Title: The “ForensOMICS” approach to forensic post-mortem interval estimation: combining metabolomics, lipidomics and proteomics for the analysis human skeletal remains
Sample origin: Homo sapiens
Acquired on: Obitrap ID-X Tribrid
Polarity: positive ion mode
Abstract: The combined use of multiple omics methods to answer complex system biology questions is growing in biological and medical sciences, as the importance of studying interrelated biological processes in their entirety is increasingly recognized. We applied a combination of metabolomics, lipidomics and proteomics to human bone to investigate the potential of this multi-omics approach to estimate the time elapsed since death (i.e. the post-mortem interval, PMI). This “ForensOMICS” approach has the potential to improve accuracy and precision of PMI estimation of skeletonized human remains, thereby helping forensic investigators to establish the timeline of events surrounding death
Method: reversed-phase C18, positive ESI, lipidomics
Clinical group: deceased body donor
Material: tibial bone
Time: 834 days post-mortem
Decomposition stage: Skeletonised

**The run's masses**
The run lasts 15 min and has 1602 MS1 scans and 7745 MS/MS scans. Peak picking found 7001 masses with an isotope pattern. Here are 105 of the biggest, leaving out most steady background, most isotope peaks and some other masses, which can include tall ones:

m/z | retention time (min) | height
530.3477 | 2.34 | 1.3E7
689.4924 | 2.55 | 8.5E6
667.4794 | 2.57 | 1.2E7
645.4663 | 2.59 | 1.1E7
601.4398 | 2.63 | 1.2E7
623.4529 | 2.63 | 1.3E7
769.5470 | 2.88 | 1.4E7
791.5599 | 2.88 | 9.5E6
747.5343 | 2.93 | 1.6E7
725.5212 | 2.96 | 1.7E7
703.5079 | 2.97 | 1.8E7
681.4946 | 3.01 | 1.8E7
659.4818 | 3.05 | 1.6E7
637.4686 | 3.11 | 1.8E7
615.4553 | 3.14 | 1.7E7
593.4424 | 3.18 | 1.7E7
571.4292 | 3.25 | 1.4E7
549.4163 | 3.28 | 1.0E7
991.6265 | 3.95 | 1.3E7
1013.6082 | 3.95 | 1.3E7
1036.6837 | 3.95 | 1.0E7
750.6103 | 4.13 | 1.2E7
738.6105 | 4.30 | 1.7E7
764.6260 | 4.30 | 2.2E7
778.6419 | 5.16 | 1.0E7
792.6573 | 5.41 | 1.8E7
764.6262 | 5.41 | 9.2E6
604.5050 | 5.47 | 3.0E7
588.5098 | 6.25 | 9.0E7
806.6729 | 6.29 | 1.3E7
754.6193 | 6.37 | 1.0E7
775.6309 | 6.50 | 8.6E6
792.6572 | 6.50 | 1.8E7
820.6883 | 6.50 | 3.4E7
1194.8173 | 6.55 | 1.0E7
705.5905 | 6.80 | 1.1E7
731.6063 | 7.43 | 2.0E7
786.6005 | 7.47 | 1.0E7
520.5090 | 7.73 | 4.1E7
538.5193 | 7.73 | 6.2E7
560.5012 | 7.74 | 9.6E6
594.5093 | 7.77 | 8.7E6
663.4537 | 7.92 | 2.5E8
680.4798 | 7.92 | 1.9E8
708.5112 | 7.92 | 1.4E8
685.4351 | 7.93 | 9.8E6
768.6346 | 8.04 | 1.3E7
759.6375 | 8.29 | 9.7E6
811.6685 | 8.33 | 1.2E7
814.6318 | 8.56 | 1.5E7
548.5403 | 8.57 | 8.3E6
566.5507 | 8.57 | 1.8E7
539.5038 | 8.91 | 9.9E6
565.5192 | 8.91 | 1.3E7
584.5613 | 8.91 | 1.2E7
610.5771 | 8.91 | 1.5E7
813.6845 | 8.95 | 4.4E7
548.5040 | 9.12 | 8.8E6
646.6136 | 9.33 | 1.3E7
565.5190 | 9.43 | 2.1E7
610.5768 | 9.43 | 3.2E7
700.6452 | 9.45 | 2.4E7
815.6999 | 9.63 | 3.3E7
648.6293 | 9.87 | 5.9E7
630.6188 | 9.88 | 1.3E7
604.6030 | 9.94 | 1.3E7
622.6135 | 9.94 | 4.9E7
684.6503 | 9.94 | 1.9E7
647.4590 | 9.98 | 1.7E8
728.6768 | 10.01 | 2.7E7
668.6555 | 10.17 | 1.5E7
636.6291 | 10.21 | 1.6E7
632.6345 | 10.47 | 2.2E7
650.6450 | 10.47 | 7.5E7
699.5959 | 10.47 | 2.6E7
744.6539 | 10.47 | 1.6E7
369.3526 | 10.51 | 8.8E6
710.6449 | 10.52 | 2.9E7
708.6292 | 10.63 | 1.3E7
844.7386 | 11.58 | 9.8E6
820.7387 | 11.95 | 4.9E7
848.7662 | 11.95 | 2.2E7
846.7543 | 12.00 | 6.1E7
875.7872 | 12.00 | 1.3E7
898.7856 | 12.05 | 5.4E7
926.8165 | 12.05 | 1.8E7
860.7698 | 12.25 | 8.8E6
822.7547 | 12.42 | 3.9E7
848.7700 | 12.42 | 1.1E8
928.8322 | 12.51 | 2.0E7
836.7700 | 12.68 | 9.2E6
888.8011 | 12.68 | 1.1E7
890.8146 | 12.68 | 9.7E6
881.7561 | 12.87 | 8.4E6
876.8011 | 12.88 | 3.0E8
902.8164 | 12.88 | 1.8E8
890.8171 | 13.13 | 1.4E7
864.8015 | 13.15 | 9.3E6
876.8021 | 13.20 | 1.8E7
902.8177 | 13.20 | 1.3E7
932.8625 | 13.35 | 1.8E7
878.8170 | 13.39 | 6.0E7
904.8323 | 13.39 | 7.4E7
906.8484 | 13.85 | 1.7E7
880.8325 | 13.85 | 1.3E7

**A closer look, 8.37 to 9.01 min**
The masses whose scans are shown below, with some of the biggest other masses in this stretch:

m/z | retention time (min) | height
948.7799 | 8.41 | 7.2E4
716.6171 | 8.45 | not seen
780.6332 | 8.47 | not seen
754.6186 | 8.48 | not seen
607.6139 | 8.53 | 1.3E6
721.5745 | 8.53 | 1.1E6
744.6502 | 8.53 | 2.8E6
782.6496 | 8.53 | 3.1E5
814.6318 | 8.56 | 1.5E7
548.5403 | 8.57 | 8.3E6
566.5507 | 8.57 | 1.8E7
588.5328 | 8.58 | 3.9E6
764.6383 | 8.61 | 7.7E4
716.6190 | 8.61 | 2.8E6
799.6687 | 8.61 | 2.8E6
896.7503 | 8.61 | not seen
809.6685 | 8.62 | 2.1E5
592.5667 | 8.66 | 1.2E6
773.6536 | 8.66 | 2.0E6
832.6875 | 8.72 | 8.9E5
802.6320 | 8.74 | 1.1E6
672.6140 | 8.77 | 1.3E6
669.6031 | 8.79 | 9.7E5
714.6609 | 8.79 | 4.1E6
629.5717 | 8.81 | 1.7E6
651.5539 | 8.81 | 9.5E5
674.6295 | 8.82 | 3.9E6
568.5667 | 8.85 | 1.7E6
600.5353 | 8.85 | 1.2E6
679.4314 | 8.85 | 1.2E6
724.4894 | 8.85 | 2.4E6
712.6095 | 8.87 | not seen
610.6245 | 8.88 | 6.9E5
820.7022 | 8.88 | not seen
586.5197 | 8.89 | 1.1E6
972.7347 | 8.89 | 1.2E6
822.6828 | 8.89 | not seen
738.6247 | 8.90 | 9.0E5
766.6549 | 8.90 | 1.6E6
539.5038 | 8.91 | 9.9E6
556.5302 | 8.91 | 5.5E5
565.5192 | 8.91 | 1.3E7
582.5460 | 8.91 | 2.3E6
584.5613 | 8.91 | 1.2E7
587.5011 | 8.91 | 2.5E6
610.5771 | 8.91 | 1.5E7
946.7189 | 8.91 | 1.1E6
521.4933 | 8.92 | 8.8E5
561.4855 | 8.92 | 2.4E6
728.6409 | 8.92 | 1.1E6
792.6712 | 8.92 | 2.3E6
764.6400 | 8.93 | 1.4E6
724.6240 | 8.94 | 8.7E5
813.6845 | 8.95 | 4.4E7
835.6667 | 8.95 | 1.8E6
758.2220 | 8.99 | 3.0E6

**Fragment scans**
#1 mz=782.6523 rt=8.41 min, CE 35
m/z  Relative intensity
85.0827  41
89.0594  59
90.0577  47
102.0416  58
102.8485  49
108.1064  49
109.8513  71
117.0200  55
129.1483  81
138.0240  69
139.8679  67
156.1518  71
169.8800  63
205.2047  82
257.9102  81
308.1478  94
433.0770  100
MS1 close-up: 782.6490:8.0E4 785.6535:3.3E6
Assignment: Ion formula probably C46H88NO8+. This scan alone may not settle the call. Some main peaks are unassigned, so the spectrum may be mixed.

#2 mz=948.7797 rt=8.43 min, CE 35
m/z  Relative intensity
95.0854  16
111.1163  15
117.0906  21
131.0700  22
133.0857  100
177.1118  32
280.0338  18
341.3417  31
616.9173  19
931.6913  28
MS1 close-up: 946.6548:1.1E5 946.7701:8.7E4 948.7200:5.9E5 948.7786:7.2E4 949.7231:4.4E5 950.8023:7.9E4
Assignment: Ion formula probably C57H104NO9+. The spectrum may be mixed.

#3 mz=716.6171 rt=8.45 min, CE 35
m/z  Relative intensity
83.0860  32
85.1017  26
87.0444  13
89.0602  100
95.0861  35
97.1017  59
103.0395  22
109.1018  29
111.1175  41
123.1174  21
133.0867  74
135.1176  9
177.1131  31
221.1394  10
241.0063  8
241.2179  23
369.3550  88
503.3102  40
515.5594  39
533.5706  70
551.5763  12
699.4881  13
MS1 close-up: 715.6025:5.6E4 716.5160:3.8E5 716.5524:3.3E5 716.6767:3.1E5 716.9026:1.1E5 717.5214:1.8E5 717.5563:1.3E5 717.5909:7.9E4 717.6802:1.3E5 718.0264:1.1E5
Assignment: Small ions: 103.0395 C4H7O3+, 97.1017 C7H13+, 89.0602 C4H9O2+, 87.0444 C4H7O2+, 85.1017 C6H13+, 83.0860 C6H11+.

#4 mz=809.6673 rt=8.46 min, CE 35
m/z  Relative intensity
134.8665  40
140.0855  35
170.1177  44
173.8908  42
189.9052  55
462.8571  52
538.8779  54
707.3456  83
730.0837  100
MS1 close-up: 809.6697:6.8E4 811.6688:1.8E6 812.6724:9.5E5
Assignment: Ion formula probably C48H90NO8+. What was isolated is the M+1 isotope of that ion.

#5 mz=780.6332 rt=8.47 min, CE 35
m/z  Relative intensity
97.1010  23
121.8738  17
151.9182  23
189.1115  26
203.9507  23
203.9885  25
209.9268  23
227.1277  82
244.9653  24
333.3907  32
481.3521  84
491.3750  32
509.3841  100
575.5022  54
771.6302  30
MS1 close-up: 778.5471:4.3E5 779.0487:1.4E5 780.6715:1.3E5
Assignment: Ion formula probably C46H86NO8+.
Peak assignments:
97.1010 = C7H13+
189.1115 = C9H17O4+
227.1277 = C12H19O4+
481.3521 = C28H49O6+
509.3841 = C30H53O6+
575.5022 = C37H67O4+

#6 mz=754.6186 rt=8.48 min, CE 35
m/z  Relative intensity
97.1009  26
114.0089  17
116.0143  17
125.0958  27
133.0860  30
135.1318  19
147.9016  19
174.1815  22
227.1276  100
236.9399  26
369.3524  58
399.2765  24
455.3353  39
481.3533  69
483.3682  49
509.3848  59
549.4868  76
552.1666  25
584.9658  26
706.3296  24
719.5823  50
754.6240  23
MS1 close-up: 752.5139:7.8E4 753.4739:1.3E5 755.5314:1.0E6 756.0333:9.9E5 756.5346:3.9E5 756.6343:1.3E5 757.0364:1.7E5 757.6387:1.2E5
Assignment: Ion formula probably C44H84NO8+. (p = 0.65).
Peak assignments:
97.1009 = C7H13+
125.0958 = C8H13O+
227.1276 = C12H19O4+
369.3524 = C27H45+
399.2765 = C25H37NO3+•
455.3353 = C26H47O6+
481.3533 = C28H49O6+
483.3682 = C28H51O6+
509.3848 = C30H53O6+
549.4868 = C35H65O4+
719.5823 = C44H79O7+ loss of H2O + NH3
754.6240 = C44H84NO8+ (precursor)

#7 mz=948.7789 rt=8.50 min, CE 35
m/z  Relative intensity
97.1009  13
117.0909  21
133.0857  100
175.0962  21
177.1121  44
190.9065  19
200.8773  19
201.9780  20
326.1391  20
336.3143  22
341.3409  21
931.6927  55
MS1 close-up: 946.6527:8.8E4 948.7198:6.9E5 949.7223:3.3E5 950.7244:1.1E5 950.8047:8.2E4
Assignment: Ion formula probably C57H104NO9+. What was isolated is the M+2 isotope of that ion. (p = 0.66)

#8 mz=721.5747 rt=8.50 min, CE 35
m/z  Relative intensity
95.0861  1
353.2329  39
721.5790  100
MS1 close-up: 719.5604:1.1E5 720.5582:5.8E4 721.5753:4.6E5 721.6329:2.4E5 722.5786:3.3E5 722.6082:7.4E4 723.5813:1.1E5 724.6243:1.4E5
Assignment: Candidate ion formulas, none certain: C40H82O8P+, score 0.56. Top candidate: [M+H]+ of C40H81O8P.

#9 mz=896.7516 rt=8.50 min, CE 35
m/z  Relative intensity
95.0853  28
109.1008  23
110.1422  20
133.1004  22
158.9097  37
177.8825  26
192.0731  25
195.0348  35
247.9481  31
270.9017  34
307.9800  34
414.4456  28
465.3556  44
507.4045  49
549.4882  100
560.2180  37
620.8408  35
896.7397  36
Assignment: Small ions: 109.1008 C8H13+, 95.0853 C7H11+.

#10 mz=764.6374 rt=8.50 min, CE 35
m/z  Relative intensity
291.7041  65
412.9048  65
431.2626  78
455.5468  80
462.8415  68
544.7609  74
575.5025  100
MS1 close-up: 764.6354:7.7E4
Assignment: Ion formula probably C46H86NO7+. This scan alone may not settle the call.

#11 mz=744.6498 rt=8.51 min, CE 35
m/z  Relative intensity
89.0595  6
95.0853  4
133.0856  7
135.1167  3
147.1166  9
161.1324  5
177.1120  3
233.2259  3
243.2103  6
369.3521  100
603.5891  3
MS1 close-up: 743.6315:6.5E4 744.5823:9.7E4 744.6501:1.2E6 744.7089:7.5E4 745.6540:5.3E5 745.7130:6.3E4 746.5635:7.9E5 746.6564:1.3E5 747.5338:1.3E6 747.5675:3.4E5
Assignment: Candidate ion formulas, none certain: C47H86NO5+, score 0.84. Top candidate: [M+NH4]+ of C47H82O5. Assuming C47H86NO5+: fragments: 369.3521 C27H45+, 243.2103 C18H27+, 161.1324 C12H17+, 147.1166 C11H15+.

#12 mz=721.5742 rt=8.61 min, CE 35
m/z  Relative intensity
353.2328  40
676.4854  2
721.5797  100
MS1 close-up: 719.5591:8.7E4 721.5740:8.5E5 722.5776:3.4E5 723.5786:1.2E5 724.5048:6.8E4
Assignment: Candidate ion formulas, none certain: C40H82O8P+, score 0.75. Top candidate: [M+H]+ of C40H81O8P.

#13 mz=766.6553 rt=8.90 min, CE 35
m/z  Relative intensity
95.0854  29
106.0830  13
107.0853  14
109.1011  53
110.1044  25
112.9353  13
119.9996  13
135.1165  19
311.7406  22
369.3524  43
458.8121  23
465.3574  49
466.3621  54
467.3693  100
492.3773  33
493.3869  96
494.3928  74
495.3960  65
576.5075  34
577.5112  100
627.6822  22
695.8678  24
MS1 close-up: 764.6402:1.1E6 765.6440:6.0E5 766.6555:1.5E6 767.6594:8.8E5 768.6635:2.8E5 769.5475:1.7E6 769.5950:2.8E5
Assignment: Ion formula probably C46H88NO7+.

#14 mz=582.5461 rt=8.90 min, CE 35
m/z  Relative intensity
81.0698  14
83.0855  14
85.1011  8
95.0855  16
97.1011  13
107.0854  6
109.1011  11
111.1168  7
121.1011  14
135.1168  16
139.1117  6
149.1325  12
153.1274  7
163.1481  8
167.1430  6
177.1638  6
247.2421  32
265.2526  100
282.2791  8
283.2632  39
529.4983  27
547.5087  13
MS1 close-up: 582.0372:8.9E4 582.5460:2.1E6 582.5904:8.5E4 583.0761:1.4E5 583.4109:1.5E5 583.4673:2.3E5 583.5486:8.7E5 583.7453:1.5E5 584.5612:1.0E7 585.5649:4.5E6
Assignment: [M+NH4]+ of C36H68O4; a weak lead is 7-[(Z)-icos-11-enoyl]oxyhexadecanoic acid, CCCCCCCCC=CCCCCCCCCCC(=O)OC(CCCCCCCCC)CCCCCC(=O)O or something close to it. (p = 0.51). Class: Fatty Acyls.
Peak assignments:
81.0698 = C6H9+
83.0855 = C6H11+
85.1011 = C6H13+
95.0855 = C7H11+
97.1011 = C7H13+
107.0854 = C8H11+
109.1011 = C8H13+
111.1168 = C8H15+
121.1011 = C9H13+
135.1168 = C10H15+
139.1117 = C9H15O+
149.1325 = C11H17+
153.1274 = C10H17O+
163.1481 = C12H19+
167.1430 = C11H19O+
177.1638 = C13H21+
247.2421 = C18H31+
265.2526 = C18H33O+
282.2791 = C18H36NO+
283.2632 = C18H35O2+
529.4983 = C36H65O2+ loss of 2 H2O + NH3
547.5087 = C36H67O3+ loss of H2O + NH3

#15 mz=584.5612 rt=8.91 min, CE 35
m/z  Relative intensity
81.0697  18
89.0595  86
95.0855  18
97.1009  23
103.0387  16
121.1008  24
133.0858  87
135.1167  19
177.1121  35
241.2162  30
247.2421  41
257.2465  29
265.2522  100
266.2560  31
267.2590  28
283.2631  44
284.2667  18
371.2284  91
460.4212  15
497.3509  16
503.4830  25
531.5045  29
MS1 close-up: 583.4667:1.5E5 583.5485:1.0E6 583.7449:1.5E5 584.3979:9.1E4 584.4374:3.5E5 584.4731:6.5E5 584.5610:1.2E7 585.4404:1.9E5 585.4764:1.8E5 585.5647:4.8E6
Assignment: C36H74NO4+; most likely C36H70O4 as [M+NH4]+. No structure assigned. (p = 0.74).
Peak assignments:
81.0697 = C6H9+
95.0855 = C7H11+
97.1009 = C7H13+
103.0387 = C4H7O3+
121.1008 = C9H13+
135.1167 = C10H15+
241.2162 = C15H29O2+
247.2421 = C18H31+
257.2465 = C16H33O2+
265.2522 = C18H33O+
283.2631 = C18H35O2+
503.4830 = C34H63O2+

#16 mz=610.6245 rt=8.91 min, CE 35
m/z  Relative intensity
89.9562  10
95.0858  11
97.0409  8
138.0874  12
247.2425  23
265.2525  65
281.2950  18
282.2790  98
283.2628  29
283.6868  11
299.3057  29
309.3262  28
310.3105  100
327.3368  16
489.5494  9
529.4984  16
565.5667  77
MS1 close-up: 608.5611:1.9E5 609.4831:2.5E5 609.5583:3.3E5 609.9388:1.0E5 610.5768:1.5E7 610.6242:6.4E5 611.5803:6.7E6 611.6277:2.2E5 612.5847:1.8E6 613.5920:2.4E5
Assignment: Losses from the precursor: C2H7N to 565.5667. Candidate ion formulas, none certain: C38H80N3O2+, score 0.89. Assuming C38H80N3O2+: fragment formulas: 565.5667 C36H73N2O2+, 327.3368 C20H43N2O+, 310.3105 C20H40NO+, 309.3262 C20H41N2+, 299.3057 C18H39N2O+, 283.2628 C18H35O2+, 282.2790 C18H36NO+, 281.2950 C18H37N2+, 265.2525 C18H33O+, 247.2425 C18H31+, 95.0858 C7H11+. The spectrum may be mixed.

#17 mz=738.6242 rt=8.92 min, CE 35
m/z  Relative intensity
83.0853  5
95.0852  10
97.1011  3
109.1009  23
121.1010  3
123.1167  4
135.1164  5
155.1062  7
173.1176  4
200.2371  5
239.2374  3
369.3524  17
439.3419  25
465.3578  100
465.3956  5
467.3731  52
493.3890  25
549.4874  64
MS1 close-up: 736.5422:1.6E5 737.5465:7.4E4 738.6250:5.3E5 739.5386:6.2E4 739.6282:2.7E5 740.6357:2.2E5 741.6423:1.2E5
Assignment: [M+NH4]+ of C44H80O7; a weak lead is CCCCCC=CCC=CCCCCCCCC(=O)OCC(CO)COC(=O)CCCC(=O)OC(CCCCCCCC)CCCCCCCC or something close to it. (p = 0.52).
Peak assignments:
83.0853 = C6H11+
95.0852 = C7H11+
109.1009 = C8H13+
135.1164 = C10H15+
155.1062 = C9H15O2+
173.1176 = C9H17O3+
200.2371 = C13H30N+
369.3524 = C27H45+
439.3419 = C26H47O5+
465.3578 = C28H49O5+
467.3731 = C28H51O5+
493.3890 = C30H53O5+
549.4874 = C35H65O4+

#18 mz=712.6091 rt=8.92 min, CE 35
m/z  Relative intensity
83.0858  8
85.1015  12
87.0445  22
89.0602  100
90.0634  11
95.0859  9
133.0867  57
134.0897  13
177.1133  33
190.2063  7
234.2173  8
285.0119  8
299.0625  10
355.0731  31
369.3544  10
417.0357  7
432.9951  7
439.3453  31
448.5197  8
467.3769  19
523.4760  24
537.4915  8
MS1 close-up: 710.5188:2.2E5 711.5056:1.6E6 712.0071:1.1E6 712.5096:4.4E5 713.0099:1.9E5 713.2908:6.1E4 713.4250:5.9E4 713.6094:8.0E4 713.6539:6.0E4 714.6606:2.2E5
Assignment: Ion formula probably C42H82NO7+.
Peak assignments:
83.0858 = C6H11+
85.1015 = C6H13+
87.0445 = C4H7O2+
95.0859 = C7H11+

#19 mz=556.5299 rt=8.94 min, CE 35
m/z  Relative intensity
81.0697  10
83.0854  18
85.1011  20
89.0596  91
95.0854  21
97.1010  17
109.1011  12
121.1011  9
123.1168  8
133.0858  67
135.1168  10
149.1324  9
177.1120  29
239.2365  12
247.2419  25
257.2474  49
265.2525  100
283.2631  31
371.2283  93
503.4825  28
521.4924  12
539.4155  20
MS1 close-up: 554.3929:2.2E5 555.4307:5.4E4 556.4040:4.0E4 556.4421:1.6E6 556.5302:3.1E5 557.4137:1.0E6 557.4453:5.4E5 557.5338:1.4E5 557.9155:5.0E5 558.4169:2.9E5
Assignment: C34H70NO4+; most likely C34H66O4 as [M+NH4]+. No structure assigned. (p = 0.99) Class: Fatty Acyls. The spectrum may be mixed.
Peak assignments:
81.0697 = C6H9+
83.0854 = C6H11+
85.1011 = C6H13+
95.0854 = C7H11+
97.1010 = C7H13+
109.1011 = C8H13+
121.1011 = C9H13+
123.1168 = C9H15+
135.1168 = C10H15+
149.1324 = C11H17+
239.2365 = C16H31O+
247.2419 = C18H31+
257.2474 = C16H33O2+
265.2525 = C18H33O+
283.2631 = C18H35O2+
503.4825 = C34H63O2+ loss of 2 H2O + NH3
521.4924 = C34H65O3+ loss of H2O + NH3
Possible structures for C34H66O4 [M+NH4]+ (probability):
0.08 Hexadecanoyl-5-hydroxyoctadecanoate ester, CCCCCCCCCCCCCCCC(=O)OC(CCCCCCCCCCCCC)CCCC(=O)O
0.05 FAHFA 34:0, CCCCCCCCCCCCCCCC(=O)OC(CCCCCCCCC)CCCCCCCC(=O)O
0.03 18-hexadecanoyloxyoctadecanoic acid, CCCCCCCCCCCCCCCC(=O)OCCCCCCCCCCCCCCCCCC(=O)O
0.03 Hexadecanoyl-7-hydroxyoctadecanoate ester, CCCCCCCCCCCCCCCC(=O)OC(CCCCCCCCCCC)CCCCCC(=O)O
0.81 not listed

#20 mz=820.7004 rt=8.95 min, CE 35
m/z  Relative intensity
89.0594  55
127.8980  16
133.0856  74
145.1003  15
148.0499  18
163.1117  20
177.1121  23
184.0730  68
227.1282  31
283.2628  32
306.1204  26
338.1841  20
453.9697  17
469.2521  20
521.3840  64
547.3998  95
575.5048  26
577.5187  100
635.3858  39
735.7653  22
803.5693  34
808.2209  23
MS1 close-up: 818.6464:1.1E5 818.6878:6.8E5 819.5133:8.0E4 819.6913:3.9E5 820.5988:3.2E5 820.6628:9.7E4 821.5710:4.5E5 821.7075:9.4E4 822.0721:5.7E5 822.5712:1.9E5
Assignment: Small ions: 163.1117 C11H15O+, 89.0594 C4H9O2+.

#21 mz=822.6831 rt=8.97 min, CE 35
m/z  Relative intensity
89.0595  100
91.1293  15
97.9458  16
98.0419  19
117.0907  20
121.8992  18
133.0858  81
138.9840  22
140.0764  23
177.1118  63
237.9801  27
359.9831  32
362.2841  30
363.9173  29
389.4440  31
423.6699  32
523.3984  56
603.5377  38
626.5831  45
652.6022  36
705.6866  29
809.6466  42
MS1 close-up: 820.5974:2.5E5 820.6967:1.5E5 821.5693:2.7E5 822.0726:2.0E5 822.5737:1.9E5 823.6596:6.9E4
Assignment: Small ions: 117.0907 C6H13O2+, 89.0595 C4H9O2+.

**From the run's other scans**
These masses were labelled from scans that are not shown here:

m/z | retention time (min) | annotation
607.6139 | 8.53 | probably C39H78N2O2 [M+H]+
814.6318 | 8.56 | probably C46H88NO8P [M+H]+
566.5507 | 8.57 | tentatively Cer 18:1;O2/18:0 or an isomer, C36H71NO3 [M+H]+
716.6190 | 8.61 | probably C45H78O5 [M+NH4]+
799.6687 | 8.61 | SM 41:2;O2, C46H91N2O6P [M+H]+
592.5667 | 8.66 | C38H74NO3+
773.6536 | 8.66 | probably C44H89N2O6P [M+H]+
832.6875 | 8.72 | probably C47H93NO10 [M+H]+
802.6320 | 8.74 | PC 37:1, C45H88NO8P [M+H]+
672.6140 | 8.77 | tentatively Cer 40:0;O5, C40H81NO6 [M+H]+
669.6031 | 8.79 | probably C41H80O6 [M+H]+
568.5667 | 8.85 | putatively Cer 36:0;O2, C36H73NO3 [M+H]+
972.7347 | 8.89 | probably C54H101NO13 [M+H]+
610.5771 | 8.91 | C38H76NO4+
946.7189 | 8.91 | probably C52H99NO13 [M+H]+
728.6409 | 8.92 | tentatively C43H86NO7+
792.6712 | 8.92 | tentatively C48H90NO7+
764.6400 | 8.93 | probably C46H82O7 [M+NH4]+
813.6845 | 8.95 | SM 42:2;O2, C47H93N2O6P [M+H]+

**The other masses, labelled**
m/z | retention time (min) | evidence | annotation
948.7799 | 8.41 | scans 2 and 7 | perhaps an isotope peak of C57H104NO9+
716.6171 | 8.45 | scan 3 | unknown
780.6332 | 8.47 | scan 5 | tentatively C46H86NO8+ (not in the survey scan, so doubtful)
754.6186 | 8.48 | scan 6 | tentatively C44H84NO8+ (not in the survey scan, so doubtful)
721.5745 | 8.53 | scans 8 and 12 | unknown
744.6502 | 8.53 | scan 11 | unknown
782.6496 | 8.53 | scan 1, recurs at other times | tentatively C46H88NO8+ (the spectrum may be mixed) (perhaps background, or a peak's tail)
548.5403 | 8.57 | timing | probably [M+H-H2O]+ of the molecule that gives 566.5507 (tentatively Cer 18:1;O2/18:0 or an isomer)
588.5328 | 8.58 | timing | probably [M+Na]+ of the molecule that gives 566.5507 (tentatively Cer 18:1;O2/18:0 or an isomer)
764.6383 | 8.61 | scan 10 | tentatively C46H86NO7+
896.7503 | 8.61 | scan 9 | unknown
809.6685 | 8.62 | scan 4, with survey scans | probably an isotope peak of 808.6657
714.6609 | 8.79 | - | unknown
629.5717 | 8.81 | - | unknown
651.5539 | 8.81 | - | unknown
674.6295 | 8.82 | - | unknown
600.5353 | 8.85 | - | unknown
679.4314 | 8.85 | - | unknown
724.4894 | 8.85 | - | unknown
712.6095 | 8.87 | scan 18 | tentatively C42H82NO7+ (not in the survey scan, so doubtful)
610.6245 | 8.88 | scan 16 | unknown
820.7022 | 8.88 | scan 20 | unknown
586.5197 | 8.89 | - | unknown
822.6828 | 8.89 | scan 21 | unknown
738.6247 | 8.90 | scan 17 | tentatively CCCCCC=CCC=CCCCCCCCC(=O)OCC(CO)COC(=O)CCCC(=O)OC(CCCCCCCC)CCCCCCCC or an isomer, C44H80O7 [M+NH4]+
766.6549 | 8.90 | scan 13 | tentatively C46H88NO7+
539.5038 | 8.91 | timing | probably [M+H]+ of the molecule that gives 556.5302 (C34H66O4)
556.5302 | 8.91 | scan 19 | probably C34H66O4 [M+NH4]+ (the spectrum may be mixed)
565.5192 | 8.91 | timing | probably [M+H]+ of the molecule that gives 582.5460 (tentatively 7-[(Z)-icos-11-enoyl]oxyhexadecanoic acid or an isomer)
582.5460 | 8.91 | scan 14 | tentatively 7-[(Z)-icos-11-enoyl]oxyhexadecanoic acid or an isomer, C36H68O4 [M+NH4]+
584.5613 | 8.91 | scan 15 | probably C36H70O4 [M+NH4]+
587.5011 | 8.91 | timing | probably [M+Na]+ of the molecule that gives 582.5460 (tentatively 7-[(Z)-icos-11-enoyl]oxyhexadecanoic acid or an isomer)
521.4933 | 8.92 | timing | probably [M+H-H2O]+ of the molecule that gives 556.5302 (C34H66O4)
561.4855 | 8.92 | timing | probably [M+Na]+ of the molecule that gives 556.5302 (C34H66O4)
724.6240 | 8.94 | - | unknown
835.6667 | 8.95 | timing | probably [M+Na]+ of the molecule that gives 813.6845 (SM 42:2;O2)
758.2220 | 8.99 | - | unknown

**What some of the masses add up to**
- At 8.57 min, 3 masses probably come from one molecule, tentatively Cer 18:1;O2/18:0 or an isomer (C36H71NO3): 566.5507 [M+H]+, 588.5328 [M+Na]+ and 548.5403 [M+H-H2O]+.
- At 8.91 min, 3 masses probably come from one molecule, tentatively 7-[(Z)-icos-11-enoyl]oxyhexadecanoic acid or an isomer (C36H68O4): 582.5460 [M+NH4]+, 565.5192 [M+H]+ and 587.5011 [M+Na]+.
- At 8.91 min, 4 masses probably come from one molecule, C34H66O4: 556.5302 [M+NH4]+, 539.5038 [M+H]+, 561.4855 [M+Na]+ and 521.4933 [M+H-H2O]+.
- At 8.95 min, 2 masses probably come from one molecule, SM 42:2;O2 (C47H93N2O6P): 813.6845 [M+H]+ and 835.6667 [M+Na]+.